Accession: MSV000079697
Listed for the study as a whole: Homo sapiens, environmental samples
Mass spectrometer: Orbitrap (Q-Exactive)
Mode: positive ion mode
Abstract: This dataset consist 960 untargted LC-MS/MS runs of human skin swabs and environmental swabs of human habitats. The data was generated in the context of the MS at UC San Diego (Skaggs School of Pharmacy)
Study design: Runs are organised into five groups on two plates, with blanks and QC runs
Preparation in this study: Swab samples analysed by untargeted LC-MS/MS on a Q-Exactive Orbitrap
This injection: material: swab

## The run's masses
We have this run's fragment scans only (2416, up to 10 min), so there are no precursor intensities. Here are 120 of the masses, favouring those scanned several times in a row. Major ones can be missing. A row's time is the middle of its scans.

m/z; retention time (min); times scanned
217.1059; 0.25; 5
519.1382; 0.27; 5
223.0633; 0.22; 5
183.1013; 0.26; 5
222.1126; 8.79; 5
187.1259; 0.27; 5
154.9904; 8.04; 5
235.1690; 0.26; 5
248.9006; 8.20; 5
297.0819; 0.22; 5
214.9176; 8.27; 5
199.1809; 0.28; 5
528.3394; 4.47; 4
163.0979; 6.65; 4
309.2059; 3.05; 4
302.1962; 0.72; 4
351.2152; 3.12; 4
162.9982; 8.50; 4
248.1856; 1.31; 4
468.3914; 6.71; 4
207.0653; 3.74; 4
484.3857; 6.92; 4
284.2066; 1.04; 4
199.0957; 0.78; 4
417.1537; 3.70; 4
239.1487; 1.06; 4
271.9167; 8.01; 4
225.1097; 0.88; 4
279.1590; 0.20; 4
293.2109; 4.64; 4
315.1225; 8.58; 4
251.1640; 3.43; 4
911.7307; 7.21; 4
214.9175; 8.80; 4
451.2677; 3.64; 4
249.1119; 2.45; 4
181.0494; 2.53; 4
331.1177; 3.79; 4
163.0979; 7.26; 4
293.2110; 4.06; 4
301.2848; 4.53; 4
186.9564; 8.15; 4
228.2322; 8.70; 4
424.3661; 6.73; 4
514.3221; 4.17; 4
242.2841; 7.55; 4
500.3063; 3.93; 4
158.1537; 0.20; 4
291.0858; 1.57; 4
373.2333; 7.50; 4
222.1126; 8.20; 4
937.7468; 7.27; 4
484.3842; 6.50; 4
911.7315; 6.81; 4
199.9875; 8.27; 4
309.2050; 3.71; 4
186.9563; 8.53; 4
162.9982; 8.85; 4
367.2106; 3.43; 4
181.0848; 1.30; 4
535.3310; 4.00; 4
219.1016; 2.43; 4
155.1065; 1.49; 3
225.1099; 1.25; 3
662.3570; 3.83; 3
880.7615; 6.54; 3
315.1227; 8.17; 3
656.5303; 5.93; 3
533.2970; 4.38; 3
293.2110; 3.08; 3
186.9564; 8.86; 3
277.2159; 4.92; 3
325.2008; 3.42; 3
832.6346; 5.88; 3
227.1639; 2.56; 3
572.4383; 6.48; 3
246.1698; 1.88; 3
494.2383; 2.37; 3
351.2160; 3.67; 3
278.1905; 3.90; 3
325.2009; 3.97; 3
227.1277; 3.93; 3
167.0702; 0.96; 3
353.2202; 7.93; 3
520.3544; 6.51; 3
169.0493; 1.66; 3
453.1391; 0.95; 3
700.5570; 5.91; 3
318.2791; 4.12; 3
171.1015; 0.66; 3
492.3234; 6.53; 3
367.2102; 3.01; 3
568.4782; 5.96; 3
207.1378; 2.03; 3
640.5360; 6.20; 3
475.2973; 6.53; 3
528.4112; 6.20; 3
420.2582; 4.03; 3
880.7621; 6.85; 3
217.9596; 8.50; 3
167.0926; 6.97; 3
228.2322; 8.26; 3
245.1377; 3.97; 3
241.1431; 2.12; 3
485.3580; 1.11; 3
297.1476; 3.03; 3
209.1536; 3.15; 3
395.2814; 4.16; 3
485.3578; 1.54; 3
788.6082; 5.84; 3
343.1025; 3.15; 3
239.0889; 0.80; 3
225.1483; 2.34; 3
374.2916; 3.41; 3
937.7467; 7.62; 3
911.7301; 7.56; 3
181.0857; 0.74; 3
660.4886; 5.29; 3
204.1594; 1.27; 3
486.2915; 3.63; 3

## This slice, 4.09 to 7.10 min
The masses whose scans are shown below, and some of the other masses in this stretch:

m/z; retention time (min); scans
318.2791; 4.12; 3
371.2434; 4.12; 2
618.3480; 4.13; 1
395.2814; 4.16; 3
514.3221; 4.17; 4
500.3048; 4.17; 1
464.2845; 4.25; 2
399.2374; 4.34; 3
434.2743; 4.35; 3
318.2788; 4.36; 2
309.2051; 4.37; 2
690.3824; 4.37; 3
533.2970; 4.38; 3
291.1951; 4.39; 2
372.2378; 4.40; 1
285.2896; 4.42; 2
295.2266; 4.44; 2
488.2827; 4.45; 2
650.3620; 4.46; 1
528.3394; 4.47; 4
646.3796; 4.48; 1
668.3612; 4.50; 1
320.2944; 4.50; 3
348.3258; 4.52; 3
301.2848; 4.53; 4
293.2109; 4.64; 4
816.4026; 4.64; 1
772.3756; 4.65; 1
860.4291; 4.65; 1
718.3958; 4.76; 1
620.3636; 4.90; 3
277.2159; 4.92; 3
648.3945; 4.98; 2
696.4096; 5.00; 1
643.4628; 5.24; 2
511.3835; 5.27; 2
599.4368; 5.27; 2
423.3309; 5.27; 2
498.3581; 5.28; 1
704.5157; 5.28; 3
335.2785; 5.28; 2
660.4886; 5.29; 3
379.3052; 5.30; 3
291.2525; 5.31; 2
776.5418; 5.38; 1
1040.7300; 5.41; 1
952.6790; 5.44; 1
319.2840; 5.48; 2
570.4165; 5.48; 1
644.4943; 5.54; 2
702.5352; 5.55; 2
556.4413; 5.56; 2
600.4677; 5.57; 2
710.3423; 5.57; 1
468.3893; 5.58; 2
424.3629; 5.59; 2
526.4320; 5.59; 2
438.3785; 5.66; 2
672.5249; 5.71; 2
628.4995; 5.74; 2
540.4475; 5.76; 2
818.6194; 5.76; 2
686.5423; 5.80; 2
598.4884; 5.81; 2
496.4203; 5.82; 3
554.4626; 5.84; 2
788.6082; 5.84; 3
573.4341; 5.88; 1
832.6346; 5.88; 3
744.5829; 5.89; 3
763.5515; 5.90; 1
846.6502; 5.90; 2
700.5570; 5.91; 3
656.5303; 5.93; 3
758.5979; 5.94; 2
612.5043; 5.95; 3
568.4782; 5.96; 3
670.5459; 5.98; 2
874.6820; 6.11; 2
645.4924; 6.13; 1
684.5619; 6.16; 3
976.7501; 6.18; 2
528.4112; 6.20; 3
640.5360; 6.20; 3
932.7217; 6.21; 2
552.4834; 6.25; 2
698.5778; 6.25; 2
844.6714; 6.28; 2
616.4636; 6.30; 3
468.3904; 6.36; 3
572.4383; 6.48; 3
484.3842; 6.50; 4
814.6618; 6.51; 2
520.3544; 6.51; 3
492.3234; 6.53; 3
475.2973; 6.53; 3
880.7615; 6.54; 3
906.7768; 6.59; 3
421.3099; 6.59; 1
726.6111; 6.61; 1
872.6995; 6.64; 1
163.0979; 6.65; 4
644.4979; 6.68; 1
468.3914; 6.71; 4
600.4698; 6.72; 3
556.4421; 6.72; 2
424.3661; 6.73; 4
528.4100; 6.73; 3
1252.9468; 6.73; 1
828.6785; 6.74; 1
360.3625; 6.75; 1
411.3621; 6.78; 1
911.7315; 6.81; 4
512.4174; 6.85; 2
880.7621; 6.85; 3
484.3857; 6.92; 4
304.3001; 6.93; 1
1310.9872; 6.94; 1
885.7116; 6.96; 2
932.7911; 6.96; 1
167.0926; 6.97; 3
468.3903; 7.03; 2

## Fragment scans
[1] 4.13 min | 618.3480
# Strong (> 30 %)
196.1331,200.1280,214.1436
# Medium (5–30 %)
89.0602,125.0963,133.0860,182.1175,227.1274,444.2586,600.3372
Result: C30H52NO12+ fits the precursor's mass; [M+H]+ of C30H51NO12. Structure not assigned.
Fragment ions: 89.0602: C4H9O2+; 125.0963: C8H13O+; 133.0860: C6H13O3+; 182.1175: C10H16NO2+; 196.1331: C11H18NO2+; 200.1280: C10H18NO3+; 214.1436: C11H20NO3+; 227.1274: C12H19O4+; 444.2586: C22H38NO8+ (C8H14O4 lost); 600.3372: C30H50NO11+ (H2O lost)

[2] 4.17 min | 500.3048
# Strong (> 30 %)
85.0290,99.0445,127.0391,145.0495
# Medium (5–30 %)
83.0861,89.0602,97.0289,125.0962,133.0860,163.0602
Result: Likely formula C22H42O11 ([M+NH4]+, ion C22H46NO11+).
Fragment ions: 83.0861: C6H11+; 85.0290: C4H5O2+; 89.0602: C4H9O2+; 97.0289: C5H5O2+; 99.0445: C5H7O2+; 125.0962: C8H13O+; 127.0391: C6H7O3+; 133.0860: C6H13O3+; 145.0495: C6H9O4+; 163.0602: C6H11O5+

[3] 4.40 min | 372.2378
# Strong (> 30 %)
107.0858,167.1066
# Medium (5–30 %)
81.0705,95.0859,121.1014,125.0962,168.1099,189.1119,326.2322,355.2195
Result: The ion is C19H34NO6+.
Fragment ions: 81.0705: C6H9+; 95.0859: C7H11+; 107.0858: C8H11+; 121.1014: C9H13+; 125.0962: C8H13O+; 167.1066: C10H15O2+; 189.1119: C9H17O4+ (C10H17NO2 lost); 326.2322: C18H32NO4+ (CH2O2 lost)

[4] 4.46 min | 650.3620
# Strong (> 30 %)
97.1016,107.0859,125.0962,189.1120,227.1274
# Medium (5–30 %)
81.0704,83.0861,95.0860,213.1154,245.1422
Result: Low-mass fragments fit 125.0962 C8H13O+, 107.0859 C8H11+, 97.1016 C7H13+, 95.0860 C7H11+, 83.0861 C6H11+, 81.0704 C6H9+.

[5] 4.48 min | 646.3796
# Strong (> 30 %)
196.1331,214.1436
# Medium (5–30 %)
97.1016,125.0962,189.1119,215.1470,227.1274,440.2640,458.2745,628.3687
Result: Likely formula C32H55NO12 ([M+H]+, ion C32H56NO12+). Class: Glycerolipids.
Fragment ions: 97.1016: C7H13+; 125.0962: C8H13O+; 189.1119: C9H17O4+; 196.1331: C11H18NO2+; 214.1436: C11H20NO3+; 227.1274: C12H19O4+; 440.2640: C23H38NO7+; 458.2745: C23H40NO8+ (C9H16O4 lost); 628.3687: C32H54NO11+ (H2O lost)

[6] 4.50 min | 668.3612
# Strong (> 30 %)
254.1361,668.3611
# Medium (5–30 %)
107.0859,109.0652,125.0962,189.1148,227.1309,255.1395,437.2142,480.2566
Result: Comes out with scan 5, and the two masses fit one molecule, C32H55NO12, as [M+H]+ there and [M+Na]+ here. The ion is then C32H55NNaO12+.
Fragment ions: 107.0859: C8H11+; 109.0652: C7H9O+; 125.0962: C8H13O+; 189.1148: C12H15NO+•; 227.1309: C15H17NO+•; 254.1361: C11H21NNaO4+; 437.2142: C21H34NaO8+; 480.2566: C23H39NNaO8+ (C9H16O4 lost); 668.3611: precursor

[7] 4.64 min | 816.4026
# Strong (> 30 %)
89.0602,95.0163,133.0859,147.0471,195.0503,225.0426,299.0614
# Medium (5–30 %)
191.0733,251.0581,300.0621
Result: Low-mass fragments fit 133.0859 C6H13O3+, 89.0602 C4H9O2+. Possible markers: 133.0859 (polyethylene glycol unit), 89.0602 (polyethylene glycol unit).

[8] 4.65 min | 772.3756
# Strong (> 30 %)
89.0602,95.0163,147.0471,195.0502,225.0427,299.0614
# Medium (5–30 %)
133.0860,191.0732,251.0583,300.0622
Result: Low-mass fragments fit 133.0860 C6H13O3+, 89.0602 C4H9O2+. Possible markers: 133.0860 (polyethylene glycol unit), 89.0602 (polyethylene glycol unit).

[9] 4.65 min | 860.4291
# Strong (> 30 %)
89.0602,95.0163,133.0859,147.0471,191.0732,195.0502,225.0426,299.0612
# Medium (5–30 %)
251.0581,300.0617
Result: Best ion formula, uncertain: C41H59N9NaO10+. The call may need more than this one scan.
Fragment ions: 195.0502: C6H11O7+
Candidates for C41H59N9O10 [M+Na]+, with the chance of each: CCC(C)C(NC(=O)C1CCCN1C(=O)CNC(=O)C1CCCN1C(=O)C(Cc1ccccc1)NC(=O)C1CCCN1)C(=O)N1CCCC1C(=O)NC(CC(N)=O)C(=O)O (12%); CC(C)CC(NC(=O)C1CCCN1C(=O)CNC(=O)C1CCCN1C(=O)C(Cc1ccccc1)NC(=O)C1CCCN1)C(=O)N1CCCC1C(=O)NC(CC(N)=O)C(=O)O (in silico) (5%); something else (83%)

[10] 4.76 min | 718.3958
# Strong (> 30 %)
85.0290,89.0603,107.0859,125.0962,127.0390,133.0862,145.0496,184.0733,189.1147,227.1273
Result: Low-mass fragments fit 133.0862 C6H13O3+, 127.0390 C6H7O3+, 125.0962 C8H13O+, 107.0859 C8H11+, 89.0603 C4H9O2+, 85.0290 C4H5O2+. Possible markers: 133.0862 (polyethylene glycol unit), 89.0603 (polyethylene glycol unit).

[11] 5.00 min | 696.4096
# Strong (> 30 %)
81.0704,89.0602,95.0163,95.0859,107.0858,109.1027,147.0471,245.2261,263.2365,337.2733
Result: Low-mass fragments fit 107.0858 C8H11+, 95.0859 C7H11+, 89.0602 C4H9O2+, 81.0704 C6H9+. Possible markers: 89.0602 (polyethylene glycol unit).

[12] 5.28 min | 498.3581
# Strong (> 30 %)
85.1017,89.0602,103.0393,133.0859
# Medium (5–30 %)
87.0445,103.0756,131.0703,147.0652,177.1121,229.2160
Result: Low-mass fragments fit 133.0859 C6H13O3+, 131.0703 C6H11O3+, 103.0756 C5H11O2+, 103.0393 C4H7O3+, 89.0602 C4H9O2+, 87.0445 C4H7O2+, 85.1017 C6H13+. Possible markers: 133.0859 (polyethylene glycol unit), 89.0602 (polyethylene glycol unit).

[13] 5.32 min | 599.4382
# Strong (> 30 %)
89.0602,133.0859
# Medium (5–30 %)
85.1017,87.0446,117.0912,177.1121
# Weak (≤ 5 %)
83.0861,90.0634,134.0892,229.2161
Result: Tentatively CCCCCCCCCCOCCOCCOCCOCCOCCOCCOCCOCCOCCOCCO or a related isomer (C30H62O11, [M+H]+). Class: Organooxygen compounds. This scan alone may not settle the call.
Fragment ions: 83.0861: C6H11+; 85.1017: C6H13+; 87.0446: C4H7O2+; 89.0602: C4H9O2+; 117.0912: C6H13O2+; 133.0859: C6H13O3+; 177.1121: C8H17O4+; 229.2161: C14H29O2+

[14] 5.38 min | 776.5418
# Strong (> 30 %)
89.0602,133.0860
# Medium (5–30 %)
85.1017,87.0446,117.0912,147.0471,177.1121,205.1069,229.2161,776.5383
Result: Low-mass fragments fit 133.0860 C6H13O3+, 117.0912 C6H13O2+, 89.0602 C4H9O2+, 87.0446 C4H7O2+, 85.1017 C6H13+. Possible markers: 133.0860 (polyethylene glycol unit), 89.0602 (polyethylene glycol unit).

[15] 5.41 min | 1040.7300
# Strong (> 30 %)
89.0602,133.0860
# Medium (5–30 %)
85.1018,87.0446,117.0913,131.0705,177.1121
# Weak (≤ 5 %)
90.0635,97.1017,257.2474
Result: Tentatively CCCCCCCCCCCCOCCOCCOCCOCCOCCOCCOCCOCCOCCOCCOCCOCCOCCOCCOCCOCCOCCOCCOCCO or a related isomer (C50H102O20, [M+NH4]+).
Fragment ions: 85.1018: C6H13+; 87.0446: C4H7O2+; 89.0602: C4H9O2+; 97.1017: C7H13+; 117.0913: C6H13O2+; 131.0705: C6H11O3+; 133.0860: C6H13O3+; 177.1121: C8H17O4+; 257.2474: C16H33O2+

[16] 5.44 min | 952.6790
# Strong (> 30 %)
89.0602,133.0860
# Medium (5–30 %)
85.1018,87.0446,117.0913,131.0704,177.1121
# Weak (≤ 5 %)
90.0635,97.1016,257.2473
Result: Tentatively CCCCCCCCCCCCOCCOCCOCCOCCOCCOCCOCCOCCOCCOCCOCCOCCOCCOCCOCCOCCOCCO or a related isomer (C46H94O18, [M+NH4]+). Class: Organooxygen compounds.
Fragment ions: 85.1018: C6H13+; 87.0446: C4H7O2+; 89.0602: C4H9O2+; 117.0913: C6H13O2+; 131.0704: C6H11O3+; 133.0860: C6H13O3+; 177.1121: C8H17O4+; 257.2473: C16H33O2+

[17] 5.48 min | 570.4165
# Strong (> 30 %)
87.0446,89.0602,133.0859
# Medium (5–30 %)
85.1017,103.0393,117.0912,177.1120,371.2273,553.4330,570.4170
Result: Low-mass fragments fit 133.0859 C6H13O3+, 117.0912 C6H13O2+, 103.0393 C4H7O3+, 89.0602 C4H9O2+, 87.0446 C4H7O2+, 85.1017 C6H13+. Possible markers: 133.0859 (polyethylene glycol unit), 89.0602 (polyethylene glycol unit).

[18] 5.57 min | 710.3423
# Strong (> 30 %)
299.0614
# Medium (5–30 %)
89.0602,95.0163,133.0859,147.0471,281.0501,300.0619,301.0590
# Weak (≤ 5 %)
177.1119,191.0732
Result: Reads as siloxane background ion.

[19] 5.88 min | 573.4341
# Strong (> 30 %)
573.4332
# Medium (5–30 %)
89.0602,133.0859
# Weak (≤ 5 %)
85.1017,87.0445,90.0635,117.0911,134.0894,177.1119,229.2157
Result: Likely formula C30H62O8 ([M+Na]+, ion C30H62NaO8+). Class: Organooxygen compounds. Another ion of the same compound would help confirm this.
Fragment ions: 85.1017: C6H13+; 87.0445: C4H7O2+; 117.0911: C6H13O2+; 229.2157: C14H29O2+; 573.4332: precursor

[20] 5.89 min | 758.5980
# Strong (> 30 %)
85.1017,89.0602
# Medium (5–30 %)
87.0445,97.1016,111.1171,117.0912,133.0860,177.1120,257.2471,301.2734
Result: Tentatively CCCCCCCCCCCCCCCCCOCCOCCOCCOCCOCCOCCOCCOCCOCCOCCOCCO or a related isomer (C39H80O12, [M+NH4]+). Class: Organooxygen compounds.
Fragment ions: 85.1017: C6H13+; 87.0445: C4H7O2+; 89.0602: C4H9O2+; 97.1016: C7H13+; 111.1171: C8H15+; 117.0912: C6H13O2+; 133.0860: C6H13O3+; 177.1120: C8H17O4+; 257.2471: C16H33O2+; 301.2734: C18H37O3+

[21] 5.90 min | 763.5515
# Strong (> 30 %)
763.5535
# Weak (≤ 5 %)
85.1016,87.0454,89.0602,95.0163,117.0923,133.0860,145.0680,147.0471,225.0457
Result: Elutes with scan 20, and the two masses fit one molecule, C39H80O12, as [M+NH4]+ there and [M+Na]+ here. The ion is then C39H80NaO12+.

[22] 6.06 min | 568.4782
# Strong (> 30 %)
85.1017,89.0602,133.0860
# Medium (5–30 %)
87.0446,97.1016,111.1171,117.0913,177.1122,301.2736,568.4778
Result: Elutes with scan 19, and together they fit one molecule, C30H62O8, as [M+Na]+ there and [M+NH4]+ here. Tentatively CCCCCCCCCCCCCCCCOCCOCCOCCOCCOCCOCCOCCO or a related isomer (C30H62O8, [M+NH4]+). Class: Organooxygen compounds.
Fragment ions: 85.1017: C6H13+; 87.0446: C4H7O2+; 97.1016: C7H13+; 111.1171: C8H15+; 117.0913: C6H13O2+; 301.2736: C18H37O3+; 568.4778: precursor

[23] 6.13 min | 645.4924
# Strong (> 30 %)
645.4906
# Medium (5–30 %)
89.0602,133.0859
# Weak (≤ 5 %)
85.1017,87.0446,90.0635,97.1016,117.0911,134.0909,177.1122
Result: Likely formula C34H70O9 ([M+Na]+, ion C34H70NaO9+). Class: Organooxygen compounds. Another ion of the same compound would help confirm this.
Fragment ions: 85.1017: C6H13+; 87.0446: C4H7O2+; 97.1016: C7H13+; 117.0911: C6H13O2+; 645.4906: precursor

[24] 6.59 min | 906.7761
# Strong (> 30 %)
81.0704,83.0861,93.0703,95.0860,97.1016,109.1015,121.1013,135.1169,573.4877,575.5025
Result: Best ion formula, uncertain: C55H104NO8+.
Fragment ions: 81.0704: C6H9+; 83.0861: C6H11+; 93.0703: C7H9+; 95.0860: C7H11+; 97.1016: C7H13+; 109.1015: C8H13+; 121.1013: C9H13+; 135.1169: C10H15+; 573.4877: C37H65O4+; 575.5025: C37H67O4+

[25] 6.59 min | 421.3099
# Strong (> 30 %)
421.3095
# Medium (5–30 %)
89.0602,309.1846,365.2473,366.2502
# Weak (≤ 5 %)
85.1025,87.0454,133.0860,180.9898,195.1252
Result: Mass differences fit C4H8 to 365.2473. Low-mass fragments fit 133.0860 C6H13O3+, 89.0602 C4H9O2+. Possible markers: 133.0860 (polyethylene glycol unit), 89.0602 (polyethylene glycol unit).

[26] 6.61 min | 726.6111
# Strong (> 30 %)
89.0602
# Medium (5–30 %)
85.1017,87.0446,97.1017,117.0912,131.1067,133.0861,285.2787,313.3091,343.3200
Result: Low-mass fragments fit 133.0861 C6H13O3+, 131.1067 C7H15O2+, 117.0912 C6H13O2+, 97.1017 C7H13+, 89.0602 C4H9O2+, 87.0446 C4H7O2+, 85.1017 C6H13+. Possible markers: 89.0602 (polyethylene glycol unit).

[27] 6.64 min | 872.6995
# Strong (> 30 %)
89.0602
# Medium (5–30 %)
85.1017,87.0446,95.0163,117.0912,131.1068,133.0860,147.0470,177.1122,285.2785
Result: Likely formula C46H94O13 ([M+NH4]+, ion C46H98NO13+). Class: Organooxygen compounds.
Fragment ions: 85.1017: C6H13+; 87.0446: C4H7O2+; 117.0912: C6H13O2+; 131.1068: C7H15O2+; 285.2785: C18H37O2+
Candidates for C46H94O13 [M+NH4]+, with the chance of each: CCCCCCCCCCCCCCCCOCCOCCOCCOCCOCCOCCOCCOCCOCCOCCOCCOCCOCCCCCC (8%); CCCCCCCCCCCCCCCCOCC(C)OCC(C)OCC(C)OCC(C)OCC(C)OCC(C)OCCOCCOCCOCCOCCOCCO (in silico) (4%); something else (88%)

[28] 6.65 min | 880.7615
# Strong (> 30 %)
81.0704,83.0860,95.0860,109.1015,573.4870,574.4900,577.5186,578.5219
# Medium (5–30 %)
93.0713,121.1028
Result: Likely formula C53H98O8 ([M+NH4]+, ion C53H102NO8+).
Fragment ions: 81.0704: C6H9+; 83.0860: C6H11+; 95.0860: C7H11+; 109.1015: C8H13+; 577.5186: C37H69O4+

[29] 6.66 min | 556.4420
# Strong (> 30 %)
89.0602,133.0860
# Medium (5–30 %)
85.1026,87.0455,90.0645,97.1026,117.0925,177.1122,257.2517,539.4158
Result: Tentatively Octaethylene glycol monododecyl ether, CCCCCCCCCCCCOCCOCCOCCOCCOCCOCCOCCOCCO or a related isomer (C28H58O9, [M+NH4]+). Class: Organooxygen compounds.
Fragment ions: 89.0602: C4H9O2+; 133.0860: C6H13O3+; 177.1122: C8H17O4+; 539.4158: C28H59O9+ (NH3 lost)

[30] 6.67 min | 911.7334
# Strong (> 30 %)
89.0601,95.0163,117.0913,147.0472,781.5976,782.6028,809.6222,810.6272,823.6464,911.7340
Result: Best ion formula, uncertain: C55H100NaO8+. Another ion of the same compound would help confirm this.

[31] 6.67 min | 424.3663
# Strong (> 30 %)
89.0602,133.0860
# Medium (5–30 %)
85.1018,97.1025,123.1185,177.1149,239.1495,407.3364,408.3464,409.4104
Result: Low-mass fragments fit 133.0860 C6H13O3+, 89.0602 C4H9O2+, 85.1018 C6H13+. Possible markers: 133.0860 (polyethylene glycol unit), 89.0602 (polyethylene glycol unit).

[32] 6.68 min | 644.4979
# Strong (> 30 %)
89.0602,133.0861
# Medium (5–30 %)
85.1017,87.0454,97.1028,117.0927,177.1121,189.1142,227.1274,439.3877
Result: Low-mass fragments fit 133.0861 C6H13O3+, 89.0602 C4H9O2+, 85.1017 C6H13+. Possible markers: 133.0861 (polyethylene glycol unit), 89.0602 (polyethylene glycol unit).

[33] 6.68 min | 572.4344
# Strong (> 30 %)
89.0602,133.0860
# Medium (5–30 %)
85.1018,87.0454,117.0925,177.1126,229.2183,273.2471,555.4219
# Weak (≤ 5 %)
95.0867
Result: Low-mass fragments fit 133.0860 C6H13O3+, 89.0602 C4H9O2+, 85.1018 C6H13+. Possible markers: 133.0860 (polyethylene glycol unit), 89.0602 (polyethylene glycol unit).

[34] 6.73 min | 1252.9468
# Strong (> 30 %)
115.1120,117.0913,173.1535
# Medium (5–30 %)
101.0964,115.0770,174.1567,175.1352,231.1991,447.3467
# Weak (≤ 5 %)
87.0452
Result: Low-mass fragments fit 117.0913 C6H13O2+, 115.1120 C7H15O+, 101.0964 C6H13O+.

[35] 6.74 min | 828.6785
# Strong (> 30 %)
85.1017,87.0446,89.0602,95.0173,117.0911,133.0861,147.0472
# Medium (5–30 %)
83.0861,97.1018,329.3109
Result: Best ion formula, uncertain: C44H94NO12+. This scan alone may not settle the call.
Fragment ions: 83.0861: C6H11+; 85.1017: C6H13+; 87.0446: C4H7O2+; 97.1018: C7H13+; 117.0911: C6H13O2+

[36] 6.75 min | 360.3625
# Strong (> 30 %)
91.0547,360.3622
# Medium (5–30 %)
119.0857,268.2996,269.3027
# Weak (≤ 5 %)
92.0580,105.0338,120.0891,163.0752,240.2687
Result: The ion is C25H46N+.
Fragment ions: 91.0547: C7H7+; 119.0857: C9H11+; 240.2687: C16H34N+ (C9H12 lost); 268.2996: C18H38N+ (C7H8 lost); 360.3622: precursor

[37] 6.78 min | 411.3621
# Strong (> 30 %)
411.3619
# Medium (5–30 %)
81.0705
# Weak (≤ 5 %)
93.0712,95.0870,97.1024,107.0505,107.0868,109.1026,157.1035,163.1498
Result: Best ion formula, uncertain: C29H47O+. This scan alone may not settle the call.
Fragment ions: 81.0705: C6H9+; 411.3619: precursor
Candidates for C29H46O [M+H]+, with the chance of each: Stigmasta-3,5-dien-7-one, CCC(CCC(C)C1CCC2C3C(=O)C=C4C=CCCC4(C)C3CCC12C)C(C)C (14%); C=C1C(=O)CC2CCC3(C)C4CCC5(C)C(C(C)CCCC(C)C)CCC5C4CC123 (5%); CCC(C=CC(C)C1CCC2C3CC(=O)C4=CCCCC4(C)C3CCC12C)C(C)C (4%); something else (77%)

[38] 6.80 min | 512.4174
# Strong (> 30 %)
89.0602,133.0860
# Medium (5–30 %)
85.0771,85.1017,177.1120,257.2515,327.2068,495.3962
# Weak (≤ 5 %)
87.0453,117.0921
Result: Low-mass fragments fit 133.0860 C6H13O3+, 89.0602 C4H9O2+, 85.1017 C6H13+. Possible markers: 133.0860 (polyethylene glycol unit), 89.0602 (polyethylene glycol unit).

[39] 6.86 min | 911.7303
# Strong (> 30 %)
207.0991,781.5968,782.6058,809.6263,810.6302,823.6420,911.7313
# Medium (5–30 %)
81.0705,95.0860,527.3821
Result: Best ion formula, uncertain: C55H100NaO8+.
Fragment ions: 81.0705: C6H9+; 95.0860: C7H11+; 207.0991: C10H16NaO3+; 781.5968: C47H82NaO7+ (C8H18O lost); 782.6058: C47H83NaO7+•; 809.6263: C49H86NaO7+ (C6H14O lost); 823.6420: C50H88NaO7+ (C5H12O lost); 911.7313: precursor

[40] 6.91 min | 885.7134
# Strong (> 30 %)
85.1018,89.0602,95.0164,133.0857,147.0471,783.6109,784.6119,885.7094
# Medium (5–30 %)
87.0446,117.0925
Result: Best ion formula, uncertain: C53H98NaO8+. Another ion of the same compound would help confirm this.

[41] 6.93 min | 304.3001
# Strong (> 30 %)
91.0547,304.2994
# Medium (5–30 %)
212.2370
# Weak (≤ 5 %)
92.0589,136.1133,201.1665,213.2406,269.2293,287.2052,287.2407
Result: Tentatively Benzododecinium, CCCCCCCCCCCC[N+](C)(C)Cc1ccccc1 or a related isomer (C21H38N, [M]+). This scan alone may not settle the call.
Fragment ions: 91.0547: C7H7+; 212.2370: C14H30N+ (C7H8 lost); 304.2994: precursor

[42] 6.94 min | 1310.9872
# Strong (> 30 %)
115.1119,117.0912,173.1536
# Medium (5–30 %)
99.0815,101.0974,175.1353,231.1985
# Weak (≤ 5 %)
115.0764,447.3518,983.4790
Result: Low-mass fragments fit 173.1536 C10H21O2+, 117.0912 C6H13O2+, 115.1119 C7H15O+.

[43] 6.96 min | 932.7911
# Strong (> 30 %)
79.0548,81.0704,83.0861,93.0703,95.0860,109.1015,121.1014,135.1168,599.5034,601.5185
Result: Best ion formula, uncertain: C57H106NO8+.
Fragment ions: 79.0548: C6H7+; 81.0704: C6H9+; 83.0861: C6H11+; 93.0703: C7H9+; 95.0860: C7H11+; 109.1015: C8H13+; 121.1014: C9H13+; 135.1168: C10H15+; 599.5034: C39H67O4+; 601.5185: C39H69O4+

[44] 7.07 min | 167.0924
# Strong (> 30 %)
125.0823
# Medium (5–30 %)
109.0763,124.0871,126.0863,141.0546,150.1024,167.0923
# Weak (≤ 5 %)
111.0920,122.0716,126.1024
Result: Likely formula C7H10N4O ([M+H]+, ion C7H11N4O+). Class: Organonitrogen compounds.
Fragment ions: 109.0763: C6H9N2+ (CH2N2O lost); 124.0871: C6H10N3+ (HNCO lost); 125.0823: C5H9N4+ (C2H2O lost); 167.0923: precursor
Candidates for C7H10N4O [M+H]+, with the chance of each: CC(=O)Nc1nc(C)nc(C)n1 (in silico) (6%); CC(=O)Nc1nnc(C)c(C)n1 (in silico) (5%); N-[6-(methylamino)pyrimidin-4-yl]acetamide, CNc1cc(NC(C)=O)ncn1 (4%); something else (85%)

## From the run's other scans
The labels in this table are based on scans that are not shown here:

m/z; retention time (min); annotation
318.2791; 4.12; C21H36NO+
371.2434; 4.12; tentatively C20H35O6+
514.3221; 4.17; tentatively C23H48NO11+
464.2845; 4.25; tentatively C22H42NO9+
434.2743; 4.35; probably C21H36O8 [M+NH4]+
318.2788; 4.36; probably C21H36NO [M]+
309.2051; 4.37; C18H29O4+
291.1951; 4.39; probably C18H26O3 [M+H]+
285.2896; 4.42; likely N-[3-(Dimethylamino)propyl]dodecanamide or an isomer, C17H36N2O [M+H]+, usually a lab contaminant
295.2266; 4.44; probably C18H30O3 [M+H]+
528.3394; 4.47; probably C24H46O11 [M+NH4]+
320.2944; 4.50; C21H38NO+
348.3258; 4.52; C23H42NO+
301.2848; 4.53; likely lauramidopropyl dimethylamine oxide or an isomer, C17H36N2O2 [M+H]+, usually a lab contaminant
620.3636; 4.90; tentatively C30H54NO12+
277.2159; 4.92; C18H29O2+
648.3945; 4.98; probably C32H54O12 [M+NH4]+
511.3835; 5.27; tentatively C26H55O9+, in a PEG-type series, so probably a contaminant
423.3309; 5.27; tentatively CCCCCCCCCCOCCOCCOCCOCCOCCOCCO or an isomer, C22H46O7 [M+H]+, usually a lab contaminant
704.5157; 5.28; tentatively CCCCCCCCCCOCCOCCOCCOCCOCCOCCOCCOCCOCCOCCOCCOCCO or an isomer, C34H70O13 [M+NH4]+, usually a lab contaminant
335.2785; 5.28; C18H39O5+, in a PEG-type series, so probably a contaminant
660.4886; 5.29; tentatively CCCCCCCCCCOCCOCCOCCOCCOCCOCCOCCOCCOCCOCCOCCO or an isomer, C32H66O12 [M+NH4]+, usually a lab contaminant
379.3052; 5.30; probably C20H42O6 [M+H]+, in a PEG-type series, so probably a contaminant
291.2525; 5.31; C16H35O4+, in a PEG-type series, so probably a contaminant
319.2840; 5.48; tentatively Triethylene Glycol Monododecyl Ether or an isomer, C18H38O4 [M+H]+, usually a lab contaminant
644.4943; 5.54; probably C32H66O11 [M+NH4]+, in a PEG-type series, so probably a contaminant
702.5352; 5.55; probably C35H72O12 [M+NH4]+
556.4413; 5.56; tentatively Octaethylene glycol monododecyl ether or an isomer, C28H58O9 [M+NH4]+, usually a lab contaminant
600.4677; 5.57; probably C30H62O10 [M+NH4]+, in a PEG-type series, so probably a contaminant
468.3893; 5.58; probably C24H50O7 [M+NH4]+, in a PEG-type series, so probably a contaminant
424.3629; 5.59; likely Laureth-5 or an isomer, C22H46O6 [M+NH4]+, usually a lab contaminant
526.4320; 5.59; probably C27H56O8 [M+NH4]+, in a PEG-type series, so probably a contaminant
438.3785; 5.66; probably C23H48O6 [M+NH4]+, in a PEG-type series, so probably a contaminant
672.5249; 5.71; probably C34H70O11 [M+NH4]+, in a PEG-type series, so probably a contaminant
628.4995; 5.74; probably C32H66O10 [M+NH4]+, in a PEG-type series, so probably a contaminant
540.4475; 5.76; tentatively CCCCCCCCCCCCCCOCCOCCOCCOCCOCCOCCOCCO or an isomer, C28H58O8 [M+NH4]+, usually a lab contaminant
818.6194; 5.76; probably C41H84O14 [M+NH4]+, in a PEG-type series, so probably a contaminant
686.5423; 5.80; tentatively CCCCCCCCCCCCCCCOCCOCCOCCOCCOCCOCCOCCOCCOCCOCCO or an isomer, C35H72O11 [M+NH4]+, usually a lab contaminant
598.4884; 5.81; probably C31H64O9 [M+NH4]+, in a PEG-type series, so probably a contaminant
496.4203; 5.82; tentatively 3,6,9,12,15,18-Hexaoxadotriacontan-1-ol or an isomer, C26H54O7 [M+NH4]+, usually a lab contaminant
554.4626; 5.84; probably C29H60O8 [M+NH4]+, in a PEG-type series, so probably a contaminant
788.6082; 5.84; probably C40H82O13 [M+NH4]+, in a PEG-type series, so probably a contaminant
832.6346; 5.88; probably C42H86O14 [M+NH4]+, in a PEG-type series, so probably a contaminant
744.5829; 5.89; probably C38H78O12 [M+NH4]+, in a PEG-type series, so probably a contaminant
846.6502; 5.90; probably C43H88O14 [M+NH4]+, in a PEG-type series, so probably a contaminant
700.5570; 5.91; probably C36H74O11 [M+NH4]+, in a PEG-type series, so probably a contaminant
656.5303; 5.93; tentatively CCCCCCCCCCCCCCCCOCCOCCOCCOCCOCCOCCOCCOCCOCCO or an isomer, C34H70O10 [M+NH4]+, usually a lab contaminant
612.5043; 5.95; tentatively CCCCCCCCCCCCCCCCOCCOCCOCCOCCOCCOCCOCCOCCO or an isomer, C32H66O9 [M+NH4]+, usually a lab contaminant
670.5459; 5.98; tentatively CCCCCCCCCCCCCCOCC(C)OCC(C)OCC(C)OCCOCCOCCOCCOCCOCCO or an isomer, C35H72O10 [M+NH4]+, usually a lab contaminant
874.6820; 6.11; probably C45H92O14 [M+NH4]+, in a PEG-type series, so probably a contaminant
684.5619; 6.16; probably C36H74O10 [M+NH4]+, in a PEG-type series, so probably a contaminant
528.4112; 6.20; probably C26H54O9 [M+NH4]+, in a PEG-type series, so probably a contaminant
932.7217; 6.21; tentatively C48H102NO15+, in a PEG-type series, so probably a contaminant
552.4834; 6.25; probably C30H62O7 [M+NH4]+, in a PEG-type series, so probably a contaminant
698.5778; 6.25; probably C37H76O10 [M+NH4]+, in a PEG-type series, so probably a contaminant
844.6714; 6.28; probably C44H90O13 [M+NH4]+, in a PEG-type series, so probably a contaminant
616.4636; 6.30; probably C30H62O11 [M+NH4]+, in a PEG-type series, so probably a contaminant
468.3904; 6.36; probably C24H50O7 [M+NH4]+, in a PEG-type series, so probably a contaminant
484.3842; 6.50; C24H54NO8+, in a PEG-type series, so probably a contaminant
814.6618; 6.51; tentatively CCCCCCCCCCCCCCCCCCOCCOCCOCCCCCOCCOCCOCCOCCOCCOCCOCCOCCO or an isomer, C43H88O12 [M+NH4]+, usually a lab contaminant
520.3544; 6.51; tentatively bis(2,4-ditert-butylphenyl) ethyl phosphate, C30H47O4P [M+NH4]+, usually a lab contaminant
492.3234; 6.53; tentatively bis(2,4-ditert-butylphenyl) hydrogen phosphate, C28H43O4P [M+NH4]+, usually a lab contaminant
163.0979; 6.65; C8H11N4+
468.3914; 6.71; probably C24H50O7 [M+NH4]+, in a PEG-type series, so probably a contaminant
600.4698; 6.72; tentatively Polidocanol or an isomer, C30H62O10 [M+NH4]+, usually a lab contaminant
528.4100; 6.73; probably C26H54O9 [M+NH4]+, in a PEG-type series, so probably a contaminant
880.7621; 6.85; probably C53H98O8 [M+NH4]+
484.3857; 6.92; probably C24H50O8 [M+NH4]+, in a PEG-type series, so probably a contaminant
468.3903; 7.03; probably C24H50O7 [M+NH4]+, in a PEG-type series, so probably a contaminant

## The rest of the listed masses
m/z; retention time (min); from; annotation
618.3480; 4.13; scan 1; probably C30H51NO12 [M+H]+
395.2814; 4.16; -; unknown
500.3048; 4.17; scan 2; probably C22H42O11 [M+NH4]+
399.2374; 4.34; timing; probably [M+H-H2O]+ of the molecule that gives 434.2743 (C21H36O8)
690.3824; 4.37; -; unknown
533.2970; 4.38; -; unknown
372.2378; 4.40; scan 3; C19H34NO6+
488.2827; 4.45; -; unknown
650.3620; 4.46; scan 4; unknown
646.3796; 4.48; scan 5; probably C32H55NO12 [M+H]+
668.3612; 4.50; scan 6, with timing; probably [M+Na]+ of the molecule that gives 646.3796 (C32H55NO12)
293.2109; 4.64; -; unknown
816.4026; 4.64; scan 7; unknown
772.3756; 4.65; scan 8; unknown
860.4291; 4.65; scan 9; tentatively C41H59N9NaO10+
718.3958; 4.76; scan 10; unknown
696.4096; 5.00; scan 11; unknown
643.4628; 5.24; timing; probably [M+H]+ of the molecule that gives 660.4886 (tentatively CCCCCCCCCCOCCOCCOCCOCCOCCOCCOCCOCCOCCOCCOCCO or an isomer), usually a lab contaminant
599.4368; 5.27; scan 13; tentatively CCCCCCCCCCOCCOCCOCCOCCOCCOCCOCCOCCOCCOCCO or an isomer, C30H62O11 [M+H]+, usually a lab contaminant
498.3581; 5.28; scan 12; unknown
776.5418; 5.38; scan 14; unknown
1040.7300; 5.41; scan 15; tentatively CCCCCCCCCCCCOCCOCCOCCOCCOCCOCCOCCOCCOCCOCCOCCOCCOCCOCCOCCOCCOCCOCCOCCO or an isomer, C50H102O20 [M+NH4]+, usually a lab contaminant
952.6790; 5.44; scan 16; tentatively CCCCCCCCCCCCOCCOCCOCCOCCOCCOCCOCCOCCOCCOCCOCCOCCOCCOCCOCCOCCOCCO or an isomer, C46H94O18 [M+NH4]+, usually a lab contaminant
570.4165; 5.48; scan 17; unknown
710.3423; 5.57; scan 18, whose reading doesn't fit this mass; unknown
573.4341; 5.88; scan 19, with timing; probably [M+Na]+ of the molecule that gives 568.4782 (tentatively CCCCCCCCCCCCCCCCOCCOCCOCCOCCOCCOCCOCCO or an isomer), usually a lab contaminant
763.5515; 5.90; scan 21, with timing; probably [M+Na]+ of the molecule that gives 758.5979 (C39H80O12), usually a lab contaminant
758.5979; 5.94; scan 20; tentatively CCCCCCCCCCCCCCCCCOCCOCCOCCOCCOCCOCCOCCOCCOCCOCCOCCO or an isomer, C39H80O12 [M+NH4]+, usually a lab contaminant
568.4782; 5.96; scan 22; tentatively CCCCCCCCCCCCCCCCOCCOCCOCCOCCOCCOCCOCCO or an isomer, C30H62O8 [M+NH4]+, usually a lab contaminant
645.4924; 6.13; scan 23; probably C34H70O9 [M+Na]+
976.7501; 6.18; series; likely a PEG-type polymer or detergent, one of a series 44.026 Da apart in neutral mass
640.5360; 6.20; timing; probably [M+NH4]+ of the molecule that gives 645.4924 (C34H70O9)
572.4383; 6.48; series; likely a PEG-type polymer or detergent, one of a series 44.026 Da apart in neutral mass
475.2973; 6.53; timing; probably [M+H]+ of the molecule that gives 492.3234 (C28H43O4P), usually a lab contaminant
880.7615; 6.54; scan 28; probably C53H98O8 [M+NH4]+
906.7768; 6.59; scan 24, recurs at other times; tentatively C55H104NO8+ (perhaps background, or a peak's tail)
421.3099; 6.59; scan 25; unknown
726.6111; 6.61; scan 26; unknown
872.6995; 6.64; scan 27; probably C46H94O13 [M+NH4]+
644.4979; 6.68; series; likely a PEG-type polymer or detergent, one of a series 44.026 Da apart in neutral mass
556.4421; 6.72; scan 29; tentatively Octaethylene glycol monododecyl ether or an isomer, C28H58O9 [M+NH4]+, usually a lab contaminant
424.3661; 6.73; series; likely a PEG-type polymer or detergent, one of a series 44.026 Da apart in neutral mass
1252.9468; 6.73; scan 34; unknown
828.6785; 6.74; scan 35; tentatively C44H94NO12+
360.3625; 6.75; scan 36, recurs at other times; C25H46N+ (perhaps background, or a peak's tail)
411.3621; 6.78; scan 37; tentatively C29H47O+
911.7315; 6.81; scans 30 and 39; tentatively C55H100NaO8+
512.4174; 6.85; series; likely a PEG-type polymer or detergent, one of a series 44.026 Da apart in neutral mass
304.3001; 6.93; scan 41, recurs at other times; tentatively Benzododecinium or an isomer, C21H38N [M]+, usually a lab contaminant (perhaps background, or a peak's tail)
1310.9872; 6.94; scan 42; unknown
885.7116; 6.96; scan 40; tentatively C53H98NaO8+
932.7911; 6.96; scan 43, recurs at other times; tentatively C57H106NO8+ (perhaps background, or a peak's tail)
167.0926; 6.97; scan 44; probably C7H10N4O [M+H]+

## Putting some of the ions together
- At 4.35 min, 2 masses probably come from one molecule, C21H36O8: 434.2743 [M+NH4]+ and 399.2374 [M+H-H2O]+.
- At 4.48 min, 2 masses probably come from one molecule, C32H55NO12: 646.3796 [M+H]+ and 668.3612 [M+Na]+.
- At 5.29 min, 2 masses probably come from one molecule, tentatively CCCCCCCCCCOCCOCCOCCOCCOCCOCCOCCOCCOCCOCCOCCO or an isomer (C32H66O12), usually a lab contaminant: 660.4886 [M+NH4]+ and 643.4628 [M+H]+.
- At 5.94 min, 2 masses probably come from one molecule, tentatively CCCCCCCCCCCCCCCCCOCCOCCOCCOCCOCCOCCOCCOCCOCCOCCOCCO or an isomer (C39H80O12), usually a lab contaminant: 758.5979 [M+NH4]+ and 763.5515 [M+Na]+.
- At 5.96 min, 2 masses probably come from one molecule, tentatively CCCCCCCCCCCCCCCCOCCOCCOCCOCCOCCOCCOCCO or an isomer (C30H62O8), usually a lab contaminant: 568.4782 [M+NH4]+ and 573.4341 [M+Na]+.
- At 6.13 min, 2 masses probably come from one molecule, C34H70O9: 645.4924 [M+Na]+ and 640.5360 [M+NH4]+.
- At 6.53 min, 2 masses probably come from one molecule, tentatively bis(2,4-ditert-butylphenyl) hydrogen phosphate (C28H43O4P), usually a lab contaminant: 492.3234 [M+NH4]+ and 475.2973 [M+H]+.